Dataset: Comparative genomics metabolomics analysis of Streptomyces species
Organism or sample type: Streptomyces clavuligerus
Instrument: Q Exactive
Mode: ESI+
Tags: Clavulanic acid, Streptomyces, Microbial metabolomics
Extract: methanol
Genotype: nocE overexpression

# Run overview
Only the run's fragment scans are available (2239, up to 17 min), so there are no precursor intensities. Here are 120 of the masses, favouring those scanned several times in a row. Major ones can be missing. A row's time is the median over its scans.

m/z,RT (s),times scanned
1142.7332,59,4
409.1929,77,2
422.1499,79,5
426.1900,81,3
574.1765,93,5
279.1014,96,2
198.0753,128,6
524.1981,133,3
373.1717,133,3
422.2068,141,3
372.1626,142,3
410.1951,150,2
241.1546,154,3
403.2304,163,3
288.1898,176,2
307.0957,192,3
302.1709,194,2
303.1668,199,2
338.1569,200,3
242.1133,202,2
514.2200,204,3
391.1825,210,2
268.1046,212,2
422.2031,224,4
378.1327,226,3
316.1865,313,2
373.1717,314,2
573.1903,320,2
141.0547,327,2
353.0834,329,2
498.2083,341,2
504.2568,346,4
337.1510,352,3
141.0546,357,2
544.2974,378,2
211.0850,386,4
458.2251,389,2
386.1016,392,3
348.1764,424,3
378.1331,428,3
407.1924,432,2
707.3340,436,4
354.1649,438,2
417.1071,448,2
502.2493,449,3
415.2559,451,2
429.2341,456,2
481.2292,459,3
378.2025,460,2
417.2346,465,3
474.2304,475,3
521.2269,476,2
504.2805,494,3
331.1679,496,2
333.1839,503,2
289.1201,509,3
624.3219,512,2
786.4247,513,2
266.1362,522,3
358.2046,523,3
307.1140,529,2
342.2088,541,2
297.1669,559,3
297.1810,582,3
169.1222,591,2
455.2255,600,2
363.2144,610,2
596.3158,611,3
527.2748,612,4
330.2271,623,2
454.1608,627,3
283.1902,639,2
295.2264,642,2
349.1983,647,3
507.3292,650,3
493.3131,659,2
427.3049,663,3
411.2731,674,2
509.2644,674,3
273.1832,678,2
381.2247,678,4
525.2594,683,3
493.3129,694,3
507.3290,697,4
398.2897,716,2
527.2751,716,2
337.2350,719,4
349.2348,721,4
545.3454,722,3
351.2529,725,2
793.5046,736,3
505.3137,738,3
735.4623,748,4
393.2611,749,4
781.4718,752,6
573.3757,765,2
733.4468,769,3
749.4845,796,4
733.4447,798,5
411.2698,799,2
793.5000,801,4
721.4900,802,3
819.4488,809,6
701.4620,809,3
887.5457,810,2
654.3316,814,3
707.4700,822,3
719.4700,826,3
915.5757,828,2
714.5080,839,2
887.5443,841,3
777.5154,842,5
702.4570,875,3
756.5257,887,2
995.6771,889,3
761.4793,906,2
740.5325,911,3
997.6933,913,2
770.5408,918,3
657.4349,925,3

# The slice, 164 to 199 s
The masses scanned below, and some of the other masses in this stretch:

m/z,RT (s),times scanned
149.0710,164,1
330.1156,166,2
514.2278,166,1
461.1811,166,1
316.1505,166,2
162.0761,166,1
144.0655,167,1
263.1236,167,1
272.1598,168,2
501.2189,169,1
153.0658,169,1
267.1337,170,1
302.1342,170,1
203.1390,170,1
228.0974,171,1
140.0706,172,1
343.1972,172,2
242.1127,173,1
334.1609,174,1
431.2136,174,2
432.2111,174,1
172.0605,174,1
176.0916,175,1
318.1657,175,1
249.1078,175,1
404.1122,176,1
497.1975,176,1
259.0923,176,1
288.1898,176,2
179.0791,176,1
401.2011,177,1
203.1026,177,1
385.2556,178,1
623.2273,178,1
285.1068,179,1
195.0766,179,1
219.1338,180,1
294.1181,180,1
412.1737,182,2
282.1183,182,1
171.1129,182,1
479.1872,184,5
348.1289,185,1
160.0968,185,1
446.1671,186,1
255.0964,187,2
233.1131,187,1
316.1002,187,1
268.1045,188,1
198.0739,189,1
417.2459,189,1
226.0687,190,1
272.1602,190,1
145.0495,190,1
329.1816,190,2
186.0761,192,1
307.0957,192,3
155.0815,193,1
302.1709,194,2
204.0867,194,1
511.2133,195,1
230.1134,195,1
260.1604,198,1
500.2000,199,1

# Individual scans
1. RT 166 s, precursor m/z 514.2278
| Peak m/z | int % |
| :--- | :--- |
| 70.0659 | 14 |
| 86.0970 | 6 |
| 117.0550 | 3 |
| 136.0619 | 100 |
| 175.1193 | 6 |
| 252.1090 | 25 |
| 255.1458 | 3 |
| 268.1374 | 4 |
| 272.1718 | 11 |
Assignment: By mass alone: 136.0619 C5H6N5+, 86.0970 C5H12N+. Often a marker: 136.0619 (protonated adenine); isomers are possible. No confident formula. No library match.

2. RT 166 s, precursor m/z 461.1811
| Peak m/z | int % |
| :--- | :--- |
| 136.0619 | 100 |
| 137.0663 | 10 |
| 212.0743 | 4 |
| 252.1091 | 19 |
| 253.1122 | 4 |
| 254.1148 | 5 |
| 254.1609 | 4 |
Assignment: By mass alone: 136.0619 C5H6N5+. Often a marker: 136.0619 (protonated adenine); isomers are possible. Formula candidates: C17H29N6O7S+, score 0.15. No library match.

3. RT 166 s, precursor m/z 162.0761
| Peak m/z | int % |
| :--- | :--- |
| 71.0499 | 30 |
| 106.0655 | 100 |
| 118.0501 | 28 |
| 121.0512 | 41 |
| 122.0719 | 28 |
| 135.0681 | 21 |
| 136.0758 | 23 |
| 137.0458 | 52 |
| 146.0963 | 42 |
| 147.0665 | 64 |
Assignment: Ion formula C6H12NO4+; adduct and structure open. A better scan would help confirm this. Some main peaks are unassigned, so the spectrum may be mixed.

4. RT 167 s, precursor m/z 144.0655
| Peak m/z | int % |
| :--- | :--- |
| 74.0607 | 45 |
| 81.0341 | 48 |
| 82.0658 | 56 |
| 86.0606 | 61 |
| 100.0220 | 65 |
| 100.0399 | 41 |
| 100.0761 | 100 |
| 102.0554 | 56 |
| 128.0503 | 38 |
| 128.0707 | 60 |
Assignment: Ion formula C6H10NO3+; adduct and structure open. (p = 0.96).
Assigned peaks:
  74.0607 C3H8NO+ loss of C3H2O2
  81.0341 C5H5O+ loss of CH5NO2
  82.0658 C5H8N+ loss of CH2O3
  86.0606 C4H8NO+ loss of C2H2O2
  100.0399 C4H6NO2+ loss of C2H4O
  100.0761 C5H10NO+ loss of CO2
  102.0554 C4H8NO2+ loss of C2H2O

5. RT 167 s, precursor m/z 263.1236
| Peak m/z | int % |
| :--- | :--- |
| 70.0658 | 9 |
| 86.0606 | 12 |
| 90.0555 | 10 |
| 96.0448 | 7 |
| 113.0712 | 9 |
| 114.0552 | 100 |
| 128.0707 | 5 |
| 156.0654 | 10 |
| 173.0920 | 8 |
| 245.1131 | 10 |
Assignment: Ion formula C10H19N2O6+; adduct and structure open. (p = 1.00). Likely class: Carboxylic acids and derivatives.
Assigned peaks:
  70.0658 C4H8N+
  86.0606 C4H8NO+
  90.0555 C3H8NO2+
  96.0448 C5H6NO+
  113.0712 C5H9N2O+
  114.0552 C5H8NO2+
  128.0707 C6H10NO2+
  156.0654 C7H10NO3+
  173.0920 C7H13N2O3+ loss of C3H6O3
  245.1131 C10H17N2O5+ loss of H2O

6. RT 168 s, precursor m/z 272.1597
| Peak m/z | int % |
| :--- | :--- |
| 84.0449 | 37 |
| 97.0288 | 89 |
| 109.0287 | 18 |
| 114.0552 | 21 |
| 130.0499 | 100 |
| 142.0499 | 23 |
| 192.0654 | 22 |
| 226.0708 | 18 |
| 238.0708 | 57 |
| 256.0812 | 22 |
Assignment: Tentatively Gly-Pro-Val, CC(C)C(NC(=O)C1CCCN1C(=O)CN)C(=O)O or a related isomer (C12H21N3O4, [M+H]+). (p = 0.61). Likely class: Polypeptides. A better scan would help confirm this.
Assigned peaks:
  84.0449 C4H6NO+
  97.0288 C5H5O2+
  109.0287 C6H5O2+
  114.0552 C5H8NO2+
  130.0499 C5H8NO3+
  142.0499 C6H8NO3+

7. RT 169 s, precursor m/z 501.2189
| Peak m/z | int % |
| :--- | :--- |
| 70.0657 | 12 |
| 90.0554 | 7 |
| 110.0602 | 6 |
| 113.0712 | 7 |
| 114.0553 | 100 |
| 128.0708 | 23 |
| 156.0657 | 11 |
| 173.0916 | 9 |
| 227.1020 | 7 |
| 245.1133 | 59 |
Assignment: By mass alone: 156.0657 C7H10NO3+, 128.0708 C6H10NO2+, 114.0553 C5H8NO2+, 113.0712 C5H9N2O+, 110.0602 C6H8NO+, 90.0554 C3H8NO2+, 70.0657 C4H8N+. Formula candidates: C21H33N4O10+, score 0.20. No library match.

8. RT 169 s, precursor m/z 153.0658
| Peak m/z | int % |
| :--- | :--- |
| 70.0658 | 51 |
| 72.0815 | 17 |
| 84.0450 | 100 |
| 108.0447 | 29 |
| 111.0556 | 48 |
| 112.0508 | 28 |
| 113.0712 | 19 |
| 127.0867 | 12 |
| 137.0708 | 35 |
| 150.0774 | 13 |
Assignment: Ion formula C7H9N2O2+; adduct and structure open. (p = 0.99).
Assigned peaks:
  70.0658 C4H8N+ loss of C3HNO2
  84.0450 C4H6NO+ loss of C3H3NO
  108.0447 C6H6NO+ loss of CH3NO
  111.0556 C5H7N2O+ loss of C2H2O

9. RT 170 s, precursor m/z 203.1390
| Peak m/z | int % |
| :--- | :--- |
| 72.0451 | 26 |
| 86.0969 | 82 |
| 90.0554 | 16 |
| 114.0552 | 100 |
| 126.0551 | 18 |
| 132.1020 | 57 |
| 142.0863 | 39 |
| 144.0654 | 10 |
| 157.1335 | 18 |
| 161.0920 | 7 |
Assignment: Ion C9H19N2O3+, likely [M+H]+ of C9H18N2O3; structure open. (p = 0.87).
Assigned peaks:
  72.0451 C3H6NO+
  86.0969 C5H12N+
  90.0554 C3H8NO2+
  114.0552 C5H8NO2+ loss of C4H11NO
  126.0551 C6H8NO2+
  132.1020 C6H14NO2+ loss of C3H5NO
  142.0863 C7H12NO2+ loss of C2H7NO
  144.0654 C6H10NO3+ loss of C3H9N
  157.1335 C8H17N2O+ loss of CH2O2
  161.0920 C6H13N2O3+ loss of C3H6

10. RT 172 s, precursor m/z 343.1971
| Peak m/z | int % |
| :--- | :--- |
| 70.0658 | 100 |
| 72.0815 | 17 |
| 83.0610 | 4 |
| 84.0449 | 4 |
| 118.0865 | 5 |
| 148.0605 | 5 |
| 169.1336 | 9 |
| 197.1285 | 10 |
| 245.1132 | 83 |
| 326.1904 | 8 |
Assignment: Ion C15H27N4O5+, likely [M+H]+ of C15H26N4O5; structure open. (p = 0.90).
Ranked candidates for C15H26N4O5 [M+H]+:
  Gln-Pro-Val, CC(C)C(NC(=O)C1CCCN1C(=O)C(N)CCC(N)=O)C(=O)O, p=20%
  something else, p=80%
Assigned peaks:
  70.0658 C4H8N+
  72.0815 C4H10N+
  83.0610 C4H7N2+
  84.0449 C4H6NO+
  118.0865 C5H12NO2+
  148.0605 C5H10NO4+
  169.1336 C9H17N2O+
  197.1285 C10H17N2O2+
  245.1132 C10H17N2O5+ loss of C5H10N2

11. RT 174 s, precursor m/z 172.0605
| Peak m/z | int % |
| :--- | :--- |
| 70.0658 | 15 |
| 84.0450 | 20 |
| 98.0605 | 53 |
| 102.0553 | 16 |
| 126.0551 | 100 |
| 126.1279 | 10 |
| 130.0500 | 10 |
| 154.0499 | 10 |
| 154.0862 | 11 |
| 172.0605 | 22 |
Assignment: Ion formula C7H10NO4+; adduct and structure open. (p = 1.00).
Ranked candidates:
  N-acetyl-dl-glutamic acid, CC(=O)NC(CCC(=O)O)C(=O)O as [M+H-H2O]+, p=7%
  CC(=O)C(=O)NC(C(=O)O)C(C)O as [M+H-H2O]+ (in silico), p=6%
  2-(ethynylamino)pentanedioic acid, C#CNC(CCC(=O)O)C(=O)O as [M+H]+, p=6%
  1-oxaldehydoylpyrrolidine-2-carboxylic acid, O=CC(=O)N1CCCC1C(=O)O as [M+H]+, p=4%
  something else, p=77%
Assigned peaks:
  70.0658 C4H8N+
  84.0450 C4H6NO+ loss of C3H4O3
  98.0605 C5H8NO+ loss of C2H2O3
  102.0553 C4H8NO2+ loss of C3H2O2
  126.0551 C6H8NO2+ loss of CH2O2
  130.0500 C5H8NO3+ loss of C2H2O
  154.0499 C7H8NO3+ loss of H2O
  172.0605 C7H10NO4+ precursor

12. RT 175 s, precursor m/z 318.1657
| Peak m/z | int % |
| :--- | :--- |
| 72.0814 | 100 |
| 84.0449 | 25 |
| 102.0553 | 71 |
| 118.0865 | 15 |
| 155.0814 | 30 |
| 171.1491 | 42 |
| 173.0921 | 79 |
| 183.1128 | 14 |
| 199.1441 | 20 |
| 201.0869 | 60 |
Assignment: Ion C13H24N3O6+, likely [M+H]+ of C13H23N3O6; structure open. (p = 0.96).
Ranked candidates for C13H23N3O6 [M+H]+:
  Ala-Glu-Val, CC(N)C(=O)NC(CCC(=O)O)C(=O)NC(C(=O)O)C(C)C, p=32%
  something else, p=68%
Assigned peaks:
  72.0814 C4H10N+
  84.0449 C4H6NO+
  102.0553 C4H8NO2+
  118.0865 C5H12NO2+
  155.0814 C7H11N2O2+
  171.1491 C9H19N2O+
  173.0921 C7H13N2O3+
  183.1128 C9H15N2O2+
  199.1441 C10H19N2O2+
  201.0869 C8H13N2O4+

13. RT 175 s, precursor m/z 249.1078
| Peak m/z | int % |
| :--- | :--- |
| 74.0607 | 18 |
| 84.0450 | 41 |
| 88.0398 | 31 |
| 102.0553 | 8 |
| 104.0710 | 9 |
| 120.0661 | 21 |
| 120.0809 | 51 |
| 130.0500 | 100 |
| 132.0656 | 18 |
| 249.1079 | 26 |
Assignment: Ion C9H17N2O6+, likely [M+H]+ of C9H16N2O6; structure open. (p = 0.99). Likely class: Carboxylic acids and derivatives.
Assigned peaks:
  74.0607 C3H8NO+
  84.0450 C4H6NO+
  88.0398 C3H6NO2+
  102.0553 C4H8NO2+
  104.0710 C4H10NO2+
  120.0661 C4H10NO3+
  120.0809 C8H10N+
  130.0500 C5H8NO3+
  132.0656 C5H10NO3+
  249.1079 C9H17N2O6+ precursor

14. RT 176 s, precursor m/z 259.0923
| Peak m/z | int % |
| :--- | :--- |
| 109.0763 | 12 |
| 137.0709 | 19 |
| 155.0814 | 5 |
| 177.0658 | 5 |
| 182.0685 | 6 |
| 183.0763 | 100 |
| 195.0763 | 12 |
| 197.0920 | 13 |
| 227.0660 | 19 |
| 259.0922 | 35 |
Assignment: Ion C10H15N2O6+, likely [M+H]+ of C10H14N2O6; structure open. (p = 0.93). Likely class: Carboxylic acids and derivatives.
Assigned peaks:
  109.0763 C6H9N2+
  137.0709 C7H9N2O+
  155.0814 C7H11N2O2+
  177.0658 C9H9N2O2+
  183.0763 C8H11N2O3+ loss of C2H4O3
  195.0763 C9H11N2O3+ loss of CH2O2 + H2O
  197.0920 C9H13N2O3+ loss of CH2O3
  227.0660 C9H11N2O5+ loss of CH4O
  259.0922 C10H15N2O6+ precursor

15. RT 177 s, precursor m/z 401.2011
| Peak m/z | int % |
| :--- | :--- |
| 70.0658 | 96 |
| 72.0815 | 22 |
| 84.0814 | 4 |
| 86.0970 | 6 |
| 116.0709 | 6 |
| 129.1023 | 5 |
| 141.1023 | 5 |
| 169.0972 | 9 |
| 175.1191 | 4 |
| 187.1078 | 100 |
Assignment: Ion C17H29N4O7+, likely [M+H]+ of C17H28N4O7; structure open. (p = 0.94). Likely class: Polypeptides.
Ranked candidates for C17H28N4O7 [M+H]+:
  CC(NC(=O)C1CCCN1C(=O)C(CC(=O)O)NC(=O)C(N)C(C)C)C(=O)O (in silico), p=16%
  something else, p=84%
Assigned peaks:
  70.0658 C4H8N+
  72.0815 C4H10N+
  84.0814 C5H10N+
  86.0970 C5H12N+
  116.0709 C5H10NO2+
  129.1023 C6H13N2O+
  141.1023 C7H13N2O+
  169.0972 C8H13N2O2+
  175.1191 C6H15N4O2+
  187.1078 C8H15N2O3+

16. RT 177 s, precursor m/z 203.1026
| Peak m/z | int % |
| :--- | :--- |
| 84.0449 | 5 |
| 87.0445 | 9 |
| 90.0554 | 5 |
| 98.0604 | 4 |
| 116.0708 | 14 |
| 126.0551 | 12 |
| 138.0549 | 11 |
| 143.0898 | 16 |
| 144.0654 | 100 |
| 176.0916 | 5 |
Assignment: Ion formula C8H15N2O4+; adduct and structure open. (p = 1.00).
Assigned peaks:
  84.0449 C4H6NO+
  87.0445 C4H7O2+
  90.0554 C3H8NO2+
  98.0604 C5H8NO+
  116.0708 C5H10NO2+ loss of C3H5NO2
  126.0551 C6H8NO2+ loss of C2H7NO2
  138.0549 C7H8NO2+
  144.0654 C6H10NO3+ loss of C2H5NO
  176.0916 C7H14NO4+ loss of HCN

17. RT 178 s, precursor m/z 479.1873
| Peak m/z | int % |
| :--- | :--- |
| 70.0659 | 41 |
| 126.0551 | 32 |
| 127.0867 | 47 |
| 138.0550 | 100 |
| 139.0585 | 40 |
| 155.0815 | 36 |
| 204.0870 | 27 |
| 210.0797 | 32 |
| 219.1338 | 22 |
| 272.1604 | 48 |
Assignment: Ion formula C19H31N2O12+; adduct and structure open. (p = 0.93).
Assigned peaks:
  70.0659 C4H8N+
  126.0551 C6H8NO2+
  127.0867 C6H11N2O+
  138.0550 C7H8NO2+
  155.0815 C7H11N2O2+
  204.0870 C8H14NO5+
  210.0797 C13H10N2O+•
  219.1338 C9H19N2O4+

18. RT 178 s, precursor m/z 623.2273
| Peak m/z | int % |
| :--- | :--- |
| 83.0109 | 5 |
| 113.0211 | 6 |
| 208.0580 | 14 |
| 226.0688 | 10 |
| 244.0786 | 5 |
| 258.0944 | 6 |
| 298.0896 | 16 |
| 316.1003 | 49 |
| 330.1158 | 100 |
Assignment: Best ion formula, uncertain: C23H40N2NaO16+. (p = 0.57).
Assigned peaks:
  83.0109 C2H4NaO2+
  113.0211 C3H6NaO3+
  208.0580 C8H11NNaO4+
  226.0688 C8H13NNaO5+
  244.0786 C8H15NNaO6+
  258.0944 C9H17NNaO6+
  298.0896 C11H17NNaO7+
  316.1003 C11H19NNaO8+
  330.1158 C12H21NNaO8+

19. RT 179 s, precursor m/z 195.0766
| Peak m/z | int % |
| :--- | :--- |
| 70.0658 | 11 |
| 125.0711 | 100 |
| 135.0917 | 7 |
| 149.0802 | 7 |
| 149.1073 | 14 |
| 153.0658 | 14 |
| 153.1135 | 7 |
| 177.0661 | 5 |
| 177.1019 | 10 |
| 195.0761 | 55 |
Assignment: Ion formula C9H11N2O3+; adduct and structure open. (p = 0.98).
Ranked candidates for C9H12N2O4 [M+H-H2O]+:
  O=C(O)CC1NC(=O)C2CCCN2C1=O, p=36%
  something else, p=64%
Assigned peaks:
  70.0658 C4H8N+
  125.0711 C6H9N2O+ loss of C3H2O2
  153.0658 C7H9N2O2+ loss of C2H2O
  177.0661 C9H9N2O2+ loss of H2O
  195.0761 C9H11N2O3+ precursor

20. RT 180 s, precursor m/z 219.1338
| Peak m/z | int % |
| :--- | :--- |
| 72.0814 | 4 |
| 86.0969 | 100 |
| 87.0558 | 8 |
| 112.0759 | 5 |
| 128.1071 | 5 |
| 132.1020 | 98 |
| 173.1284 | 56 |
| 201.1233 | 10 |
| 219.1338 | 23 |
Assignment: Ion formula C9H19N2O4+; adduct and structure open. (p = 1.00). Likely class: Carboxylic acids and derivatives.
Assigned peaks:
  86.0969 C5H12N+
  87.0558 C3H7N2O+
  112.0759 C6H10NO+
  128.1071 C7H14NO+ loss of C2H5NO3
  132.1020 C6H14NO2+ loss of C3H5NO2
  173.1284 C8H17N2O2+ loss of CH2O2
  201.1233 C9H17N2O3+ loss of H2O
  219.1338 C9H19N2O4+ precursor

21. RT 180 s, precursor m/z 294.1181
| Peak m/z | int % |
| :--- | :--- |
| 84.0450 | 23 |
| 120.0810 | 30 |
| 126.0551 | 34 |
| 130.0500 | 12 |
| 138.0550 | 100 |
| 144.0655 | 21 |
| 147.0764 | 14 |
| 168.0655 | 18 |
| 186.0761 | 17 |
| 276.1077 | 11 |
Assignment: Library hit: N-Acetylmuramic Acid; C11H19NO8; [M+H]+; CC(O)=NC1C(O)OC(CO)C(O)C1OC(C)C(=O)O. A positional isomer or stereoisomer could give the same spectrum. Belongs to Organooxygen compounds.
Assigned peaks:
  84.0450 C4H6NO+
  126.0551 C6H8NO2+
  138.0550 C7H8NO2+
  144.0655 C6H10NO3+
  168.0655 C8H10NO3+
  186.0761 C8H12NO4+
  276.1077 C11H18NO7+ loss of H2O

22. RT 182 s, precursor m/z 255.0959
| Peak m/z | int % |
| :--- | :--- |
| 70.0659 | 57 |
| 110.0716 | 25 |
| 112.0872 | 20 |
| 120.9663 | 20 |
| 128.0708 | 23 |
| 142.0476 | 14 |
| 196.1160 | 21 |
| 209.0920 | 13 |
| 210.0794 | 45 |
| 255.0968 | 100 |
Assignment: Best ion formula, uncertain: C9H16N2NaO5+. Another ion of the same compound would help confirm this.

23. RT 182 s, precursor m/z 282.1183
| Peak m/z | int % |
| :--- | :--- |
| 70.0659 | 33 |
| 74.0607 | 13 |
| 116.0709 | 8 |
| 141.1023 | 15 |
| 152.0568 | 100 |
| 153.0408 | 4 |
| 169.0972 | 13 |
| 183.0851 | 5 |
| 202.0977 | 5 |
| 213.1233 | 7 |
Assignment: Best ion formula, uncertain: C10H20NO8+. Another ion of the same compound would help confirm this.

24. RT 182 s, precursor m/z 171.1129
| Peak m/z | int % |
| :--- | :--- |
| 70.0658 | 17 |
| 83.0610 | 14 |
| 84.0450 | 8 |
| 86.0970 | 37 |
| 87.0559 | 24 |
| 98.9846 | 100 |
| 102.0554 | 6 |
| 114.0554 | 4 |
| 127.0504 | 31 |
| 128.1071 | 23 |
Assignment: Best ion formula, uncertain: C8H15N2O2+. Possibly formed in the source. (p = 0.86).
Assigned peaks:
  70.0658 C4H8N+
  83.0610 C4H7N2+ loss of C4H8O2
  84.0450 C4H6NO+ loss of C4H9NO
  86.0970 C5H12N+ loss of C3H3NO2
  87.0559 C3H7N2O+ loss of C5H8O
  102.0554 C4H8NO2+ loss of C4H7N
  127.0504 C5H7N2O2+ loss of C3H8
  128.1071 C7H14NO+ loss of HNCO

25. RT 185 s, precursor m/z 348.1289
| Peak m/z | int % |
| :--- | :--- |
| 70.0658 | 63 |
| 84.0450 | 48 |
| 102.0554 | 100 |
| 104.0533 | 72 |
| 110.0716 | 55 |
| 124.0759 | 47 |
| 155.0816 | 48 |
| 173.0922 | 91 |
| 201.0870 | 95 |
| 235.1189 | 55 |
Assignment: Best ion formula, uncertain: C14H22NO9+. Another ion of the same compound would help confirm this.

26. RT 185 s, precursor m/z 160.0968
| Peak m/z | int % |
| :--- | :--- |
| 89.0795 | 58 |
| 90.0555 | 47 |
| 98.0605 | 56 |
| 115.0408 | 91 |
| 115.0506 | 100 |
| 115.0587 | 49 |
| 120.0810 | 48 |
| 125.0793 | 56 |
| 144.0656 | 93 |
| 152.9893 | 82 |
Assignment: Ion C7H14NO3+, likely [M+H]+ of C7H13NO3; structure open. Some main peaks are unassigned, so the spectrum may be mixed.

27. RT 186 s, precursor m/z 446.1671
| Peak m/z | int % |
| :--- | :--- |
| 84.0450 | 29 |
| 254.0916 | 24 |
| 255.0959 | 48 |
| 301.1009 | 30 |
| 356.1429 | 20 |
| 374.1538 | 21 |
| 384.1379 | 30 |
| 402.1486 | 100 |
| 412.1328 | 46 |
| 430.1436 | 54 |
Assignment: By mass alone: 84.0450 C4H6NO+. Often a marker: 84.0450 (glutamate or glutamine fragment); isomers are possible. No confident formula. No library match.

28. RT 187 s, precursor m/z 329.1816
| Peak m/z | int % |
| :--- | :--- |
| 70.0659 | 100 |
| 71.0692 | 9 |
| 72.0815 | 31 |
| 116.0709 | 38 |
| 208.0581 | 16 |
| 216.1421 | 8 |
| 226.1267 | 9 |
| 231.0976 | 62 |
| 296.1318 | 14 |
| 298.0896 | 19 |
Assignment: Best ion formula, uncertain: C14H25N4O5+. A better scan would help confirm this. (p = 0.81).
Assigned peaks:
  70.0659 C4H8N+
  72.0815 C4H10N+
  116.0709 C5H10NO2+
  231.0976 C9H15N2O5+ loss of C5H10N2

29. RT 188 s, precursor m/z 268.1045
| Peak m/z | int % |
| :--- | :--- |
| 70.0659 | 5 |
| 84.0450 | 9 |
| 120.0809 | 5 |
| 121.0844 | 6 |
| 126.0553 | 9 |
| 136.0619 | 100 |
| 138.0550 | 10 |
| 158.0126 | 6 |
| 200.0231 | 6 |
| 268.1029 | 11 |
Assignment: Losses from the precursor: C5H8O4 to 136.0619. By mass alone: 138.0550 C7H8NO2+, 136.0619 C5H6N5+, 126.0553 C6H8NO2+, 84.0450 C4H6NO+. Often a marker: 136.0619 (protonated adenine); isomers are possible. Formula candidates: C10H14N5O4+, score 0.30. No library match.

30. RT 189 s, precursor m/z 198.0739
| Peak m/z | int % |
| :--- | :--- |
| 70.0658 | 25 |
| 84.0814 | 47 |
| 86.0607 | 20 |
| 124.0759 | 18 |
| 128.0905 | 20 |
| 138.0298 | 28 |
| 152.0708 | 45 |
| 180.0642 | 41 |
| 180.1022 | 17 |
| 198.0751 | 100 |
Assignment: Best ion formula, uncertain: C7H13NNaO4+. Another ion of the same compound would help confirm this. (p = 0.86).
Assigned peaks:
  70.0658 C4H8N+
  84.0814 C5H10N+
  86.0607 C4H8NO+
  124.0759 C7H10NO+
  180.0642 C7H11NNaO3+ loss of H2O
  198.0751 C7H13NNaO4+ precursor

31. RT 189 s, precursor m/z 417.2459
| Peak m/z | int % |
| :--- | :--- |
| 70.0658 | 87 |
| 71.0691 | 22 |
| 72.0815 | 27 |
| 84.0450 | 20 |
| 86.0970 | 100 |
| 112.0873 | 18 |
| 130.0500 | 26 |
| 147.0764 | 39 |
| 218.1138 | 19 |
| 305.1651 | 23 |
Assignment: Ion C17H33N6O6+, likely [M+H]+ of C17H32N6O6; structure open. A better scan would help confirm this. (p = 0.89).
Assigned peaks:
  70.0658 C4H8N+
  72.0815 C4H10N+
  84.0450 C4H6NO+
  86.0970 C5H12N+
  112.0873 C5H10N3+
  130.0500 C5H8NO3+
  147.0764 C5H11N2O3+
  218.1138 C8H16N3O4+

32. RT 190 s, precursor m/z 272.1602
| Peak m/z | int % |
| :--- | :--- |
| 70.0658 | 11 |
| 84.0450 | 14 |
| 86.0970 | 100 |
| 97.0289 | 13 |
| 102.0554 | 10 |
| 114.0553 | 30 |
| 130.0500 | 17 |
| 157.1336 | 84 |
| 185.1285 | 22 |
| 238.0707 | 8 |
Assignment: Ion formula C12H22N3O4+; adduct and structure open. Another ion of the same compound would help confirm this. (p = 0.91).
Assigned peaks:
  70.0658 C4H8N+
  84.0450 C4H6NO+
  86.0970 C5H12N+
  97.0289 C5H5O2+
  102.0554 C4H8NO2+
  114.0553 C5H8NO2+
  130.0500 C5H8NO3+
  157.1336 C8H17N2O+
  185.1285 C9H17N2O2+ loss of C3H5NO2

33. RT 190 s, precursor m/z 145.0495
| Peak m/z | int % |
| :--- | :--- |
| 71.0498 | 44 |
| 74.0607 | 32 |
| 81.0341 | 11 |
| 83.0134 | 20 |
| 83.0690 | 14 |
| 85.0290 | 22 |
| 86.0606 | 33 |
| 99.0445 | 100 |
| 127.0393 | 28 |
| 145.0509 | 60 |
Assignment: Ion formula C6H9O4+; adduct and structure open. (p = 1.00).
Assigned peaks:
  71.0498 C4H7O+ loss of C2H2O3
  81.0341 C5H5O+ loss of CH2O2 + H2O
  83.0134 C4H3O2+ loss of C2H6O2
  85.0290 C4H5O2+ loss of C2H4O2
  99.0445 C5H7O2+ loss of CH2O2
  127.0393 C6H7O3+ loss of H2O
  145.0509 C6H9O4+ precursor

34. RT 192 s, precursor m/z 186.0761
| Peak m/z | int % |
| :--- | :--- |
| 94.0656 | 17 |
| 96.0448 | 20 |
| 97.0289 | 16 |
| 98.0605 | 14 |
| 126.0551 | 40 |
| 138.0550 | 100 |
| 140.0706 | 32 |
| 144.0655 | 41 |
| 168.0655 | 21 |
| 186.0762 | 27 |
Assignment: Ion formula C8H12NO4+; adduct and structure open. (p = 1.00).
Assigned peaks:
  94.0656 C6H8N+ loss of C2H4O4
  96.0448 C5H6NO+ loss of C3H6O3
  97.0289 C5H5O2+ loss of C3H7NO2
  98.0605 C5H8NO+ loss of C3H4O3
  126.0551 C6H8NO2+ loss of C2H4O2
  138.0550 C7H8NO2+ loss of CH4O2
  140.0706 C7H10NO2+ loss of CH2O2
  144.0655 C6H10NO3+ loss of C2H2O
  168.0655 C8H10NO3+ loss of H2O
  186.0762 C8H12NO4+ precursor

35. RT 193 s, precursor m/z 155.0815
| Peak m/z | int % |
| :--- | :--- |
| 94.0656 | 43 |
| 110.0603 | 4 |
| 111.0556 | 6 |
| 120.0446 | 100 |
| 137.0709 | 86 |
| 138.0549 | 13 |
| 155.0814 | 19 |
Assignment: Ion C7H11N2O2+, likely [M+H]+ of C7H10N2O2; structure open. (p = 0.75).
Assigned peaks:
  94.0656 C6H8N+ loss of CH3NO2
  111.0556 C5H7N2O+ loss of C2H4O
  120.0446 C7H6NO+ loss of H2O + NH3
  137.0709 C7H9N2O+ loss of H2O
  138.0549 C7H8NO2+ loss of NH3
  155.0814 C7H11N2O2+ precursor

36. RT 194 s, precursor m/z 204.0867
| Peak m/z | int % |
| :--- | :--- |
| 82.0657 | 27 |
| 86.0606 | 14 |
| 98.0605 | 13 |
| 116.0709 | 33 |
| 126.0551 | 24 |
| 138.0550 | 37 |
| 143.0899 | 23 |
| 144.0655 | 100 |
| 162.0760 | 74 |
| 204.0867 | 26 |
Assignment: Ion formula C8H14NO5+; adduct and structure open. Possibly formed in the source. (p = 1.00).
Assigned peaks:
  82.0657 C5H8N+
  86.0606 C4H8NO+
  98.0605 C5H8NO+
  116.0709 C5H10NO2+ loss of C3H4O3
  126.0551 C6H8NO2+ loss of C2H6O3
  138.0550 C7H8NO2+
  144.0655 C6H10NO3+ loss of C2H4O2
  162.0760 C6H12NO4+ loss of C2H2O
  204.0867 C8H14NO5+ precursor

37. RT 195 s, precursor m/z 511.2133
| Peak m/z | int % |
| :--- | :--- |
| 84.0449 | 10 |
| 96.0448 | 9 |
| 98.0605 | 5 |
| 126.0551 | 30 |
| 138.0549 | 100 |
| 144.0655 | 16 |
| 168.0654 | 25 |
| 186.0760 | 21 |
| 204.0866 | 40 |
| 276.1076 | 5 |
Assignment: Ion formula C20H35N2O13+; adduct and structure open. (p = 1.00). Likely class: Organooxygen compounds.
Assigned peaks:
  84.0449 C4H6NO+
  96.0448 C5H6NO+
  98.0605 C5H8NO+
  126.0551 C6H8NO2+
  138.0549 C7H8NO2+
  144.0655 C6H10NO3+
  168.0654 C8H10NO3+
  186.0760 C8H12NO4+
  204.0866 C8H14NO5+
  276.1076 C11H18NO7+

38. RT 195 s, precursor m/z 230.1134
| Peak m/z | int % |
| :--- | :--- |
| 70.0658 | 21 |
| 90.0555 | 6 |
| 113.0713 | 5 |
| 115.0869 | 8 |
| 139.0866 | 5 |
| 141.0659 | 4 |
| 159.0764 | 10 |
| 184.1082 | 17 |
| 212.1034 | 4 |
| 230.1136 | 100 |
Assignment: Ion formula C9H16N3O4+; adduct and structure open. (p = 0.99). Likely class: Carboxylic acids and derivatives.
Assigned peaks:
  70.0658 C4H8N+
  90.0555 C3H8NO2+
  113.0713 C5H9N2O+
  115.0869 C5H11N2O+
  139.0866 C7H11N2O+ loss of C2H5NO3
  141.0659 C6H9N2O2+ loss of C3H7NO2
  159.0764 C6H11N2O3+ loss of C3H5NO
  184.1082 C8H14N3O2+ loss of CH2O2
  212.1034 C9H14N3O3+ loss of H2O
  230.1136 C9H16N3O4+ precursor

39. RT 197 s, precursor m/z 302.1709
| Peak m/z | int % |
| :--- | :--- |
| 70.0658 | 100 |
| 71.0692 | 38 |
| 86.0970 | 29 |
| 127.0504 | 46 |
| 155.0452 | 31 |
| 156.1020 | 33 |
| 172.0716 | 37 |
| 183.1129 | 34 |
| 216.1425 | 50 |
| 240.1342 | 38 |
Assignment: Ion C13H24N3O5+, likely [M+H]+ of C13H23N3O5; structure open. (p = 0.97).
Assigned peaks:
  70.0658 C4H8N+
  86.0970 C5H12N+
  127.0504 C5H7N2O2+
  155.0452 C6H7N2O3+
  156.1020 C8H14NO2+
  172.0716 C6H10N3O3+
  183.1129 C9H15N2O2+
  240.1342 C11H18N3O3+ loss of C2H6O2

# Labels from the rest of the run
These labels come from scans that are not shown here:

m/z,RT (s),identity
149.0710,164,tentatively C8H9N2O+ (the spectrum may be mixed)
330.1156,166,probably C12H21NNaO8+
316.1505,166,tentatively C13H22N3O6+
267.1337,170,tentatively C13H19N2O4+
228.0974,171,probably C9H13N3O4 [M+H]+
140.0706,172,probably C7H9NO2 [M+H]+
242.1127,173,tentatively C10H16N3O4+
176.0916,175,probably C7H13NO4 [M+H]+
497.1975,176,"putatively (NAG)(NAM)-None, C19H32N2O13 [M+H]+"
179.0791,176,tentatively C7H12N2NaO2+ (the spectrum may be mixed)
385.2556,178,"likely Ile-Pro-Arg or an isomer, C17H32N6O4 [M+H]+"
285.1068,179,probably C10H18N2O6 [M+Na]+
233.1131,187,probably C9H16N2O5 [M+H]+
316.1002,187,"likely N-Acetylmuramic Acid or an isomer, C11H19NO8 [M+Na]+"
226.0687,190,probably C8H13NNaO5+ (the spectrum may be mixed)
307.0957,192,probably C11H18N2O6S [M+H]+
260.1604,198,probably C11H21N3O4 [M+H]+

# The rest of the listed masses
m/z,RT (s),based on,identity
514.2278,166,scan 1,no label
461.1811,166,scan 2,no label
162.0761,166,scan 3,probably C6H12NO4+ (the spectrum may be mixed)
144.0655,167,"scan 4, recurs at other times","C6H10NO3+ (perhaps background, or a peak's tail)"
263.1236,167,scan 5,C10H19N2O6+
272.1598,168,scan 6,"tentatively Gly-Pro-Val or an isomer, C12H21N3O4 [M+H]+"
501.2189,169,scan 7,no label
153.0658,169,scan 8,C7H9N2O2+
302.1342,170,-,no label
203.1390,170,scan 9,probably C9H18N2O3 [M+H]+
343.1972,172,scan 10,probably C15H26N4O5 [M+H]+
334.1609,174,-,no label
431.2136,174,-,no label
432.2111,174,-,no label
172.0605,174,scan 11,C7H10NO4+
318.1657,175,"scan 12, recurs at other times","probably C13H23N3O6 [M+H]+ (perhaps background, or a peak's tail)"
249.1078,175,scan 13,probably C9H16N2O6 [M+H]+
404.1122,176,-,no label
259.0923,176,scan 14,probably C10H14N2O6 [M+H]+
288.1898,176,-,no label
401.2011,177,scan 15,probably C17H28N4O7 [M+H]+
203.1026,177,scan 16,C8H15N2O4+
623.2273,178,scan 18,tentatively C23H40N2NaO16+
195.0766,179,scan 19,C9H11N2O3+
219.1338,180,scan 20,C9H19N2O4+
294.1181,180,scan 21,"putatively N-Acetylmuramic Acid, C11H19NO8 [M+H]+"
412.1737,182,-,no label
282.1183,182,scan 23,tentatively C10H20NO8+
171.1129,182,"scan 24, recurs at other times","tentatively C8H15N2O2+ (perhaps background, or a peak's tail)"
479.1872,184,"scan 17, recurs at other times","C19H31N2O12+ (perhaps background, or a peak's tail)"
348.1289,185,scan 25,tentatively C14H22NO9+
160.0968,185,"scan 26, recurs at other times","probably C7H13NO3 [M+H]+ (the spectrum may be mixed) (perhaps background, or a peak's tail)"
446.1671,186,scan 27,no label
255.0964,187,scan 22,tentatively C9H16N2NaO5+
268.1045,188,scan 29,no label
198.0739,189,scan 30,tentatively C7H13NNaO4+
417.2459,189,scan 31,probably C17H32N6O6 [M+H]+
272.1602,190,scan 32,probably C12H22N3O4+
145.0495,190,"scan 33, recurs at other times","C6H9O4+ (perhaps background, or a peak's tail)"
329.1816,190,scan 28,tentatively C14H25N4O5+
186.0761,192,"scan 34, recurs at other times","C8H12NO4+ (perhaps background, or a peak's tail)"
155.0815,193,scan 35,probably C7H10N2O2 [M+H]+
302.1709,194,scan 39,probably C13H23N3O5 [M+H]+
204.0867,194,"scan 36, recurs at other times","C8H14NO5+ (perhaps background, or a peak's tail)"
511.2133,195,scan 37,C20H35N2O13+
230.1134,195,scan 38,C9H16N3O4+
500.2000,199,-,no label